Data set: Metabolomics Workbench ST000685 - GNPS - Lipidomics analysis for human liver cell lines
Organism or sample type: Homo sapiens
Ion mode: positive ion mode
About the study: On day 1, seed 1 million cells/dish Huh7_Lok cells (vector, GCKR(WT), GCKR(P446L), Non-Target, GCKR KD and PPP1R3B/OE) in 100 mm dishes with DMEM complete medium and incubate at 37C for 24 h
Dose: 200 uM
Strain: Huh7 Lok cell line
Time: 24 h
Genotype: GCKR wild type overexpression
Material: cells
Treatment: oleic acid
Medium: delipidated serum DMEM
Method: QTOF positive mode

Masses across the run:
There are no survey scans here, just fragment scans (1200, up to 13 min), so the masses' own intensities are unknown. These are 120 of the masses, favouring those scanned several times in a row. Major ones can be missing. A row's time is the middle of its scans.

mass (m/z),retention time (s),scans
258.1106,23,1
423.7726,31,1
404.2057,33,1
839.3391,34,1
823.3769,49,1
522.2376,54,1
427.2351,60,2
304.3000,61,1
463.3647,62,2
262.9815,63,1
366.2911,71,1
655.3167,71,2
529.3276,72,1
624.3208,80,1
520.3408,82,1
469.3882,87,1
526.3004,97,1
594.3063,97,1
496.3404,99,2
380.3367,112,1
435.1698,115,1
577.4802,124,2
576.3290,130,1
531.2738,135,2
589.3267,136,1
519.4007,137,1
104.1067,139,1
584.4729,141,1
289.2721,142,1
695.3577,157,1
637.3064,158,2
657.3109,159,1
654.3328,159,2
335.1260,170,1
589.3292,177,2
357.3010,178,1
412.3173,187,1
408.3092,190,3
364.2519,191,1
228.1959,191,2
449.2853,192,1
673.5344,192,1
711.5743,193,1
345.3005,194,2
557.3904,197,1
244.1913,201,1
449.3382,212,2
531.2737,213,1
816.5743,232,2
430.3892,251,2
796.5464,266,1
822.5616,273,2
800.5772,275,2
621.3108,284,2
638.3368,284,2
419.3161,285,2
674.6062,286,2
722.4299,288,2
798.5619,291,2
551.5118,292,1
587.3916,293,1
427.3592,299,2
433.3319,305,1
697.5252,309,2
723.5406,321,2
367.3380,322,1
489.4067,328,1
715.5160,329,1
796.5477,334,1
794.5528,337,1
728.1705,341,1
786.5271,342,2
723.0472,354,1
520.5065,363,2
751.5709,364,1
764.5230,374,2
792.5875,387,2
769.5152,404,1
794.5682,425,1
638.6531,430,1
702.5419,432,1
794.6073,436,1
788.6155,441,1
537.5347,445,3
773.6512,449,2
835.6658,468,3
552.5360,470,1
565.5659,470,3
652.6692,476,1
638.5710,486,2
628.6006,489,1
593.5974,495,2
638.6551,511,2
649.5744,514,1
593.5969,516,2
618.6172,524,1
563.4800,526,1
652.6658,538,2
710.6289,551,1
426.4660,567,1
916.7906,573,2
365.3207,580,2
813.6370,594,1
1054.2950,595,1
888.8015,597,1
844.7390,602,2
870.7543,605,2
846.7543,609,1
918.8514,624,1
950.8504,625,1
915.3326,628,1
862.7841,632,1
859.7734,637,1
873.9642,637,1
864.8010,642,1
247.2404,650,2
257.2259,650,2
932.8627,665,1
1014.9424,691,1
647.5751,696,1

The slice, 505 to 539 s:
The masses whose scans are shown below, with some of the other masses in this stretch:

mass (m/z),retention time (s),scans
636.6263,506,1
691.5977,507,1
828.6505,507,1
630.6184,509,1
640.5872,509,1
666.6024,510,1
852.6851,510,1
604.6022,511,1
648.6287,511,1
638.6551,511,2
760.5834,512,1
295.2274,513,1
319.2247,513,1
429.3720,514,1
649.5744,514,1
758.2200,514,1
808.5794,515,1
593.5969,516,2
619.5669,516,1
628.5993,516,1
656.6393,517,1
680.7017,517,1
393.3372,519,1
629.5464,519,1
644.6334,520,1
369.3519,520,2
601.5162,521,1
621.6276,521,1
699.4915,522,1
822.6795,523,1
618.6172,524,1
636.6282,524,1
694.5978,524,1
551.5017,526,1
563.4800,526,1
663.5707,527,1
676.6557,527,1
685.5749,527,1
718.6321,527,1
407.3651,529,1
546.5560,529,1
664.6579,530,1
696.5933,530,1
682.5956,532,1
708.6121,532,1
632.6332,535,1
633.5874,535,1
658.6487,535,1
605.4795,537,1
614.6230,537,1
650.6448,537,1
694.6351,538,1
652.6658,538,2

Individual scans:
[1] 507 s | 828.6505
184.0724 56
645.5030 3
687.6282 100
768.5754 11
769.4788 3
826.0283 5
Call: The ion is C47H91NO8P+. Estimated probability 1.00. Likely class: Glycerophospholipids.
Peak assignments:
- 184.0724 C5H15NO4P+
- 687.6282 C45H83O4+

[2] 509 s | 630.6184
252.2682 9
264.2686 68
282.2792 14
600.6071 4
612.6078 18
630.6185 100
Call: The ion is C42H80NO2+. Estimated probability 1.00. Likely class: Sphingolipids.
Peak assignments:
- 252.2682 C17H34N+
- 264.2686 C18H34N+
- 282.2792 C18H36NO+
- 600.6071 C41H78NO+ (loss of CH2O)
- 612.6078 C42H78NO+ (loss of H2O)
- 630.6185 precursor

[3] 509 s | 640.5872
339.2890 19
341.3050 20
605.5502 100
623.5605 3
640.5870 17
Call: The fragments point to diacylglycerol: DG 18:0_18:1, C39H74O5, [M+NH4]+.
Peak assignments:
- 339.2890 C21H39O3+
- 341.3050 C21H41O3+
- 605.5502 C39H73O4+ (loss of H2O + NH3)
- 640.5870 precursor

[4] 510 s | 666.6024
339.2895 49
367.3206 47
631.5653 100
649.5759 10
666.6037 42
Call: Fragments are those of a diacylglycerol. Mass fits DG 18:1_20:1, C41H76O5, as [M+NH4]+.
Peak assignments:
- 339.2895 C21H39O3+
- 367.3206 C23H43O3+
- 631.5653 C41H75O4+ (loss of H2O + NH3)
- 649.5759 C41H77O5+ (loss of NH3)
- 666.6037 precursor

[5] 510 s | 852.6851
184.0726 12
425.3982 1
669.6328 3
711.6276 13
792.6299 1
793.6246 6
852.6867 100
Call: Level 3: PC O-42:4 | C50H94NO7P | [M+H]+. Only the total of carbons and double bonds is known.
Peak assignments:
- 184.0726 C5H15NO4P+
- 425.3982 C27H53O3+
- 711.6276 C47H83O4+
- 852.6867 precursor

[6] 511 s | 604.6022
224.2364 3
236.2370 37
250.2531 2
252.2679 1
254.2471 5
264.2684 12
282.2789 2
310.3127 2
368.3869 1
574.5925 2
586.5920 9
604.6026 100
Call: Fragments are those of a ceramide. Mass fits Cer 40:1;O2, C40H79NO3, as [M+H-H2O]+.
Peak assignments:
- 224.2364 C15H30N+
- 236.2370 C16H30N+
- 250.2531 C17H32N+
- 254.2471 C16H32NO+
- 264.2684 C18H34N+
- 282.2789 C18H36NO+
- 574.5925 C39H76NO+ (loss of CH2O)
- 586.5920 C40H76NO+ (loss of H2O)
- 604.6026 precursor

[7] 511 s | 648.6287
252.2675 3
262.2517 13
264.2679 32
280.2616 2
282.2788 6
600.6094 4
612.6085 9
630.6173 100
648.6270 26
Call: Cer 42:2;O2, C42H81NO3, [M+H]+; ceramide by its class-specific fragments.
Peak assignments:
- 262.2517 C18H32N+
- 264.2679 C18H34N+
- 282.2788 C18H36NO+
- 612.6085 C42H78NO+ (loss of 2 H2O)
- 630.6173 C42H80NO2+ (loss of H2O)
- 648.6270 precursor

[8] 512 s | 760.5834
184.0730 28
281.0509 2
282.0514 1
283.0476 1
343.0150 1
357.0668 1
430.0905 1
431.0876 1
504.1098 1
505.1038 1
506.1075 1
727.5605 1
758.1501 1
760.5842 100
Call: PC 34:1, C42H82NO8P, [M+H]+; phosphatidylcholine by its class-specific fragments.
Peak assignments:
- 184.0730 C5H15NO4P+
- 760.5842 precursor

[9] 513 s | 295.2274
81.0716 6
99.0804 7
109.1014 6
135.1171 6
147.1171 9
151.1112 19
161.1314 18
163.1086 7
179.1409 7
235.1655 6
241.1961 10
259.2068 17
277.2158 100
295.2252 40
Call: Likely formula C18H30O3 ([M+H]+, ion C18H31O3+). Estimated probability 0.79. Likely class: Fatty Acyls.
Peak assignments:
- 99.0804 C6H11O+
- 109.1014 C8H13+
- 135.1171 C10H15+
- 147.1171 C11H15+
- 151.1112 C10H15O+
- 161.1314 C12H17+
- 241.1961 C18H25+ (loss of 3 H2O)
- 277.2158 C18H29O2+ (loss of H2O)
- 295.2252 precursor

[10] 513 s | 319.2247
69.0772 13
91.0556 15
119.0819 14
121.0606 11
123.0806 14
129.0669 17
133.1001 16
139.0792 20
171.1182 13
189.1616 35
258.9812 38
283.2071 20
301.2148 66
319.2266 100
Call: Tentative composition C20H31O3+.

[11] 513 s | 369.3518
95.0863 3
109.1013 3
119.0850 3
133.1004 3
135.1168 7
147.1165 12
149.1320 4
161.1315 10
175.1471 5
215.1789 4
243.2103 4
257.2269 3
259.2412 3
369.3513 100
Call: The ion is C27H45+. Estimated probability 1.00. Likely class: Steroids and steroid derivatives.
Peak assignments:
- 95.0863 C7H11+
- 109.1013 C8H13+
- 119.0850 C9H11+
- 133.1004 C10H13+
- 135.1168 C10H15+
- 147.1165 C11H15+
- 149.1320 C11H17+
- 161.1315 C12H17+
- 175.1471 C13H19+
- 215.1789 C16H23+
- 243.2103 C18H27+
- 257.2269 C19H29+
- 259.2412 C19H31+
- 369.3513 precursor

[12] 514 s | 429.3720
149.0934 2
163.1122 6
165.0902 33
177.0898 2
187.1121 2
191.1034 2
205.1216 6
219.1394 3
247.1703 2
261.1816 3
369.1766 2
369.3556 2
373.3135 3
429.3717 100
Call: The ion is C29H49O2+. Estimated probability 0.98. Likely class: Prenol lipids.
Structure candidates for C29H48O2 [M+H]+, most likely first:
- Cc1c(C)c2c(c(C)c1O)CCC(C)(C=CCC(C)CCCC(C)CCCC(C)C)O2: 26%
- other: 74%
Peak assignments:
- 163.1122 C11H15O+
- 165.0902 C10H13O2+
- 177.0898 C11H13O2+
- 187.1121 C13H15O+
- 205.1216 C13H17O2+
- 429.3717 precursor

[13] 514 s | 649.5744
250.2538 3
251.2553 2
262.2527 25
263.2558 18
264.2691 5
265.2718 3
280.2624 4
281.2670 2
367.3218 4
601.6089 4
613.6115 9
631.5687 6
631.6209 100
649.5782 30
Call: Appears at about the same time as scan 4, and together they fit one molecule, C41H76O5, as [M+NH4]+ there and [M+H]+ here. That would make the ion C41H77O5+.

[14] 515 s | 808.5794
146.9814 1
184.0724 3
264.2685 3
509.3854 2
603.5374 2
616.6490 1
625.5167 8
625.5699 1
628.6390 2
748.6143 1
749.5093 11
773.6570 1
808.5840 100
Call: Tentative composition C44H84NNaO8P+. Estimated probability 0.64. Likely class: Glycerophospholipids.
Peak assignments:
- 146.9814 C2H5NaO4P+
- 264.2685 C18H34N+
- 749.5093 C41H75NaO8P+ (loss of C3H9N)
- 808.5840 precursor

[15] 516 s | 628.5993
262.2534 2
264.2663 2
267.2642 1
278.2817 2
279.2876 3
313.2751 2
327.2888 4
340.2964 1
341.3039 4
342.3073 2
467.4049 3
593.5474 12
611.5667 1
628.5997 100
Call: The ion is C40H79NNaO2+. Another ion of the same compound would help confirm this.

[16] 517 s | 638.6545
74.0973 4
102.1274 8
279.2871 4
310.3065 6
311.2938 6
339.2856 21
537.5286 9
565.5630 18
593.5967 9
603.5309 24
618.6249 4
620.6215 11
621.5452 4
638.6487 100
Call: Precursor loses C2H7N to 593.5967. Low-mass fragments fit 102.1274 C6H16N+, 74.0973 C4H12N+.

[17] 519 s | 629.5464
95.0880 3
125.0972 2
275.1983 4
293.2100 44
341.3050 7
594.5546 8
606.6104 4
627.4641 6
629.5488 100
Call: Candidate ion formulas, none certain: C36H73N2O6+, score 0.31; C41H73O4+, score 0.11.

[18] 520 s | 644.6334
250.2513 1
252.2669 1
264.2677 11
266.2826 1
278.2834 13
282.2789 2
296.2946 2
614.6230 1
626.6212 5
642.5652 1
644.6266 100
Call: Fragments are those of a ceramide. Mass fits Cer 43:2;O2, C43H83NO3, as [M+H-H2O]+.
Peak assignments:
- 250.2513 C17H32N+
- 252.2669 C17H34N+
- 264.2677 C18H34N+
- 266.2826 C18H36N+
- 278.2834 C19H36N+
- 282.2789 C18H36NO+
- 296.2946 C19H38NO+
- 614.6230 C42H80NO+ (loss of CH2O)
- 626.6212 C43H80NO+ (loss of H2O)
- 644.6266 precursor

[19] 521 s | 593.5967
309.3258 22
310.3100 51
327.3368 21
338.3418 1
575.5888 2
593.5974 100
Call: The ion is C38H77N2O2+. Estimated probability 1.00. Likely class: Fatty Acyls.
Peak assignments:
- 309.3258 C20H41N2+
- 310.3100 C20H40NO+
- 327.3368 C20H43N2O+
- 593.5974 precursor

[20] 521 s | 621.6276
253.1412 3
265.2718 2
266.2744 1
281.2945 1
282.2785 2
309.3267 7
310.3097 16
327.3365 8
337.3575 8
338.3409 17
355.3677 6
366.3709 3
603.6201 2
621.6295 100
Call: Likely formula C40H80N2O2 ([M+H]+, ion C40H81N2O2+). Estimated probability 0.99.
Structure candidates for C40H80N2O2 [M+H]+, most likely first:
- CCCCCCCCCCCCCCCCCCCC(=O)NCCNC(=O)CCCCCCCCCCCCCCCCC (in silico): 21%
- other: 79%
Peak assignments:
- 281.2945 C18H37N2+
- 282.2785 C18H36NO+
- 309.3267 C20H41N2+
- 310.3097 C20H40NO+
- 327.3365 C20H43N2O+
- 337.3575 C22H45N2+
- 338.3409 C22H44NO+
- 355.3677 C22H47N2O+
- 366.3709 C24H48NO+
- 603.6201 C40H79N2O+ (loss of H2O)
- 621.6295 precursor

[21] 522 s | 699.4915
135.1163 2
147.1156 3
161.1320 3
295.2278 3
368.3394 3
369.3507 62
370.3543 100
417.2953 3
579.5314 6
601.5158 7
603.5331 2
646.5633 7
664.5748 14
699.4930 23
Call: Probably PA 34:0, C37H73O8P, as [M+Na]+. Estimated probability 0.80.
Peak assignments:
- 369.3507 C27H45+
- 579.5314 C35H72NaO4+
- 601.5158 C37H70NaO4+ (loss of H3PO4)
- 699.4930 precursor

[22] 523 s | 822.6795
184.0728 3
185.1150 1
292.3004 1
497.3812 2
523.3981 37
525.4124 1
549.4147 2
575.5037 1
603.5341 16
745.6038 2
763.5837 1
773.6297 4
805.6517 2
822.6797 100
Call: Likely formula C49H88O8 ([M+NH4]+, ion C49H92NO8+). Estimated probability 0.97. Likely class: Glycerolipids.
Structure candidates for C49H88O8 [M+NH4]+, most likely first:
- CCCCCCCCC=CCCCCCCCC(=O)OCC(COC(=O)CCCCCCCC=CCCCCCCCC)OC(=O)CCCCCCCC(=O)OC (in silico): 7%
- CCCCCCCCC=CCCCCCCCC(=O)OCC(COC(=O)CCCCCCCC(=O)OC)OC(=O)CCCCCCCC=CCCCCCCCC (in silico): 6%
- other: 87%
Peak assignments:
- 497.3812 C29H53O6+
- 523.3981 C31H55O6+
- 549.4147 C33H57O6+
- 603.5341 C39H71O4+
- 773.6297 C48H85O7+
- 805.6517 C49H89O8+ (loss of NH3)
- 822.6797 precursor

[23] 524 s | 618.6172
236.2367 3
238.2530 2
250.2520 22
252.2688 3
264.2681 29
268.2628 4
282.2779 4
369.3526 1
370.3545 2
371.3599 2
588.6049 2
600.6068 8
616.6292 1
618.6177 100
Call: The ion is C41H80NO2+. Estimated probability 1.00. Likely class: Sphingolipids.
Peak assignments:
- 236.2367 C16H30N+
- 238.2530 C16H32N+
- 250.2520 C17H32N+
- 252.2688 C17H34N+
- 264.2681 C18H34N+
- 268.2628 C17H34NO+
- 282.2779 C18H36NO+
- 588.6049 C40H78NO+ (loss of CH2O)
- 600.6068 C41H78NO+ (loss of H2O)
- 618.6177 precursor

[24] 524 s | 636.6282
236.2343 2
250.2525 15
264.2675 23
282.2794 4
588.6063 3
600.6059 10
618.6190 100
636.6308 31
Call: A weak lead: Cer 41:1;O2, C41H81NO3, [M+H]+. Estimated probability 0.55.
Peak assignments:
- 250.2525 C17H32N+
- 264.2675 C18H34N+
- 282.2794 C18H36NO+
- 600.6059 C41H78NO+ (loss of 2 H2O)
- 618.6190 C41H80NO2+ (loss of H2O)
- 636.6308 precursor

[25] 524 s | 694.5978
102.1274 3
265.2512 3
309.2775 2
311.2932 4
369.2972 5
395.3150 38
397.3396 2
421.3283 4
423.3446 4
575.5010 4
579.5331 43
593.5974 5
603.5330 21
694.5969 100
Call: Likely formula C42H76O6 ([M+NH4]+, ion C42H80NO6+). Estimated probability 0.96. Likely class: Glycerolipids.
Peak assignments:
- 265.2512 C18H33O+
- 311.2932 C20H39O2+
- 369.2972 C22H41O4+
- 395.3150 C24H43O4+
- 421.3283 C26H45O4+
- 423.3446 C26H47O4+
- 575.5010 C37H67O4+
- 579.5331 C37H71O4+
- 603.5330 C39H71O4+ (loss of C3H9NO2)
- 694.5969 precursor

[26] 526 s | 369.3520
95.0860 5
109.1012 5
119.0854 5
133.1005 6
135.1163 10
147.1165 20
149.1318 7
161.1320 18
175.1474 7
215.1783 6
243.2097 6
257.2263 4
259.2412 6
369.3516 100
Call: The ion is C27H45+. Estimated probability 1.00. Likely class: Steroids and steroid derivatives.
Peak assignments:
- 95.0860 C7H11+
- 109.1012 C8H13+
- 119.0854 C9H11+
- 133.1005 C10H13+
- 135.1163 C10H15+
- 147.1165 C11H15+
- 149.1318 C11H17+
- 161.1320 C12H17+
- 175.1474 C13H19+
- 215.1783 C16H23+
- 243.2097 C18H27+
- 257.2263 C19H29+
- 259.2412 C19H31+
- 369.3516 precursor

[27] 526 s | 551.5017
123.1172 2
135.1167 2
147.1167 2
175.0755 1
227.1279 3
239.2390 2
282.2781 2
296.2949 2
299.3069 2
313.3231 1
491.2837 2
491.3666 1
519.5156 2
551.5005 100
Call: Low-mass fragments fit 147.1167 C11H15+, 135.1167 C10H15+, 123.1172 C9H15+.

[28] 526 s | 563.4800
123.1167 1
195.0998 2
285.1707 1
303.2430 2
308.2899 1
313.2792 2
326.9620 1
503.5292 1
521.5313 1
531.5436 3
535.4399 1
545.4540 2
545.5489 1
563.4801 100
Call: Low-mass fragments fit 123.1167 C9H15+.

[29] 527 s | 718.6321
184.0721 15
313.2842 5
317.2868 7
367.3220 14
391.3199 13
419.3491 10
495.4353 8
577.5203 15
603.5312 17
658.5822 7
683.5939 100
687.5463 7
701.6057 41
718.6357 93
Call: Tentative composition C45H84NO5+.
Peak assignments:
- 391.3199 C25H43O3+
- 419.3491 C27H47O3+
- 577.5203 C37H69O4+
- 603.5312 C39H71O4+
- 683.5939 C45H79O4+ (loss of H2O + NH3)
- 701.6057 C45H81O5+ (loss of NH3)
- 718.6357 precursor

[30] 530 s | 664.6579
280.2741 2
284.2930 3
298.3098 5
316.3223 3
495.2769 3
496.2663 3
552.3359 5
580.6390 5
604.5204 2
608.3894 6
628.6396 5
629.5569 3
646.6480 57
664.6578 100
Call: The ion is C43H86NO3+. Estimated probability 1.00. Likely class: Sphingolipids.
Peak assignments:
- 284.2930 C18H38NO+
- 298.3098 C19H40NO+
- 316.3223 C19H42NO2+
- 580.6390 C39H82NO+ (loss of C4H4O2)
- 628.6396 C43H82NO+ (loss of 2 H2O)
- 646.6480 C43H84NO2+ (loss of H2O)
- 664.6578 precursor

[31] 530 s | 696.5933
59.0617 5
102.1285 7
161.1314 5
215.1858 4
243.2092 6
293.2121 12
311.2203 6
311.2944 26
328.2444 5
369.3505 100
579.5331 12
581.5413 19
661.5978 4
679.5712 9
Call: Likely formula C45H74O4 ([M+NH4]+, ion C45H78NO4+). Estimated probability 0.91. Likely class: Steroids and steroid derivatives.
Peak assignments:
- 161.1314 C12H17+
- 243.2092 C18H27+
- 293.2121 C18H29O3+
- 311.2203 C18H31O4+
- 311.2944 C20H39O2+
- 369.3505 C27H45+
- 579.5331 C37H71O4+

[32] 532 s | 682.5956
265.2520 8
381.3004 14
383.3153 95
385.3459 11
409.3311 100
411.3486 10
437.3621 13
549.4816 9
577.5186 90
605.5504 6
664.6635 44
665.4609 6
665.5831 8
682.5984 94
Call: Lipid: TG 38:1 (C41H76O6, [M+NH4]+).
Peak assignments:
- 265.2520 C18H33O+
- 381.3004 C23H41O4+
- 383.3153 C23H43O4+
- 409.3311 C25H45O4+
- 437.3621 C27H49O4+
- 577.5186 C37H69O4+
- 605.5504 C39H73O4+ (loss of C2H7NO2)
- 682.5984 precursor

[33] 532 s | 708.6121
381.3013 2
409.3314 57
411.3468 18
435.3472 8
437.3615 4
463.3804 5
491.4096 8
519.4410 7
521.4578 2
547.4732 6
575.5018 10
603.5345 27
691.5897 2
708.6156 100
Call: triacylglycerol; TG 40:2; C43H78O6; [M+NH4]+.
Peak assignments:
- 409.3314 C25H45O4+
- 411.3468 C25H47O4+
- 435.3472 C27H47O4+
- 437.3615 C27H49O4+
- 491.4096 C31H55O4+
- 519.4410 C33H59O4+
- 521.4578 C33H61O4+
- 547.4732 C35H63O4+
- 575.5018 C37H67O4+
- 603.5345 C39H71O4+
- 691.5897 C43H79O6+ (loss of NH3)
- 708.6156 precursor

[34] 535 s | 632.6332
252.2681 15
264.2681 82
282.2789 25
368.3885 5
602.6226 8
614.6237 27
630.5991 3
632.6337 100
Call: The ion is C42H82NO2+. Estimated probability 1.00. Likely class: Sphingolipids.
Peak assignments:
- 252.2681 C17H34N+
- 264.2681 C18H34N+
- 282.2789 C18H36NO+
- 368.3885 C24H50NO+
- 602.6226 C41H80NO+ (loss of CH2O)
- 614.6237 C42H80NO+ (loss of H2O)
- 632.6337 precursor

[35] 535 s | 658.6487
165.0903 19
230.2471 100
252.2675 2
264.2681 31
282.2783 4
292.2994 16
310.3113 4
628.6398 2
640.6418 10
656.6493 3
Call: Fragments are those of a ceramide. Mass fits Cer 44:2;O2, C44H85NO3, as [M+H-H2O]+. Sum composition; the individual chains are not resolved.
Peak assignments:
- 165.0903 C10H13O2+
- 230.2471 C14H32NO+
- 264.2681 C18H34N+
- 292.2994 C20H38N+

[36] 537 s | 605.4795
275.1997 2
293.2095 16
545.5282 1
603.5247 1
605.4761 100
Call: Tentative composition C37H65O6+. This scan alone may not settle the call. Estimated probability 0.73.
Peak assignments:
- 275.1997 C18H27O2+
- 293.2095 C18H29O3+
- 605.4761 precursor

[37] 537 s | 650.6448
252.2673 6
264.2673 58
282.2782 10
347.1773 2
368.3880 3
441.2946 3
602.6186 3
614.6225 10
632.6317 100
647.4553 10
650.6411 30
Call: Lipid: Cer 18:1;O2/24:0 (C42H83NO3, [M+H]+). Double-bond positions are not determined.
Peak assignments:
- 252.2673 C17H34N+
- 264.2673 C18H34N+
- 282.2782 C18H36NO+
- 614.6225 C42H80NO+ (loss of 2 H2O)
- 632.6317 C42H82NO2+ (loss of H2O)
- 650.6411 precursor

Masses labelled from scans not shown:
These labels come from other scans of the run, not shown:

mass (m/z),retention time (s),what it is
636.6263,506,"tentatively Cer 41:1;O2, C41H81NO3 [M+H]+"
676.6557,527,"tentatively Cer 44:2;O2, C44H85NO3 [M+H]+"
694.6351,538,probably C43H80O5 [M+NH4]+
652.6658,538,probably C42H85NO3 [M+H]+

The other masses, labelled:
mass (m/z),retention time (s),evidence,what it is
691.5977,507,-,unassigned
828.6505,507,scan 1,C47H91NO8P+
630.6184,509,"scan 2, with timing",probably [M+H-H2O]+ of the molecule that gives 648.6287 (Cer 42:2;O2)
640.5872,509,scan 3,"DG 18:0_18:1, C39H74O5 [M+NH4]+"
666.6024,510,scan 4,"DG 18:1_20:1, C41H76O5 [M+NH4]+"
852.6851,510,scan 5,"PC O-42:4, C50H94NO7P [M+H]+"
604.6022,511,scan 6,"Cer 40:1;O2, C40H79NO3 [M+H-H2O]+"
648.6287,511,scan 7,"Cer 42:2;O2, C42H81NO3 [M+H]+"
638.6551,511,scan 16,unassigned
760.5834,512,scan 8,"PC 34:1, C42H82NO8P [M+H]+"
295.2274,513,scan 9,probably C18H30O3 [M+H]+
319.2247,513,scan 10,tentatively C20H31O3+
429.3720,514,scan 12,C29H49O2+
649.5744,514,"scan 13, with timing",probably [M+H]+ of the molecule that gives 666.6024 (DG 18:1_20:1)
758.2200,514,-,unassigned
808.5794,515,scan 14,tentatively C44H84NNaO8P+
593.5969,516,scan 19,C38H77N2O2+
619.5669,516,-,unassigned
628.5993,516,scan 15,probably C40H79NNaO2+
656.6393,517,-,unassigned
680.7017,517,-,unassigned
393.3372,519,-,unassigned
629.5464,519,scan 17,unassigned
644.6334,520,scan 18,"Cer 43:2;O2, C43H83NO3 [M+H-H2O]+"
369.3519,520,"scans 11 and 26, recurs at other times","C27H45+ (perhaps background, or a peak's tail)"
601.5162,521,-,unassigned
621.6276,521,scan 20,probably C40H80N2O2 [M+H]+
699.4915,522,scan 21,"likely PA 34:0, C37H73O8P [M+Na]+"
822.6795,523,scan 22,probably C49H88O8 [M+NH4]+
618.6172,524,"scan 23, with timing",probably [M+H-H2O]+ of the molecule that gives 636.6282 (tentatively Cer 41:1;O2)
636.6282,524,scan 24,"tentatively Cer 41:1;O2, C41H81NO3 [M+H]+"
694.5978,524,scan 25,probably C42H76O6 [M+NH4]+
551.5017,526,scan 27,unassigned
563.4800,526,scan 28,unassigned
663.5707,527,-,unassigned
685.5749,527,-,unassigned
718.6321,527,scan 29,tentatively C45H84NO5+
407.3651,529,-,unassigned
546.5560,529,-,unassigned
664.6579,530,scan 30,C43H86NO3+
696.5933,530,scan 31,probably C45H74O4 [M+NH4]+
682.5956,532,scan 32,"TG 38:1, C41H76O6 [M+NH4]+"
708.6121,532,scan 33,"TG 40:2, C43H78O6 [M+NH4]+"
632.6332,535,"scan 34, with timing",probably [M+H-H2O]+ of the molecule that gives 650.6448 (Cer 18:1;O2/24:0)
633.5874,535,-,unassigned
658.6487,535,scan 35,"Cer 44:2;O2, C44H85NO3 [M+H-H2O]+"
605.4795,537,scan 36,tentatively C37H65O6+
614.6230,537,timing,probably [M+H-2H2O]+ of the molecule that gives 650.6448 (Cer 18:1;O2/24:0)
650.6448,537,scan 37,"Cer 18:1;O2/24:0, C42H83NO3 [M+H]+"

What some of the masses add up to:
- At 510 s, 2 masses probably come from one molecule, DG 18:1_20:1 (C41H76O5): 666.6024 [M+NH4]+ and 649.5744 [M+H]+.
- At 511 s, 2 masses probably come from one molecule, Cer 42:2;O2 (C42H81NO3): 648.6287 [M+H]+ and 630.6184 [M+H-H2O]+.
- At 524 s, 2 masses probably come from one molecule, tentatively Cer 41:1;O2 (C41H81NO3): 636.6282 [M+H]+ and 618.6172 [M+H-H2O]+.
- At 537 s, 3 masses probably come from one molecule, Cer 18:1;O2/24:0 (C42H83NO3): 650.6448 [M+H]+, 632.6332 [M+H-H2O]+ and 614.6230 [M+H-2H2O]+.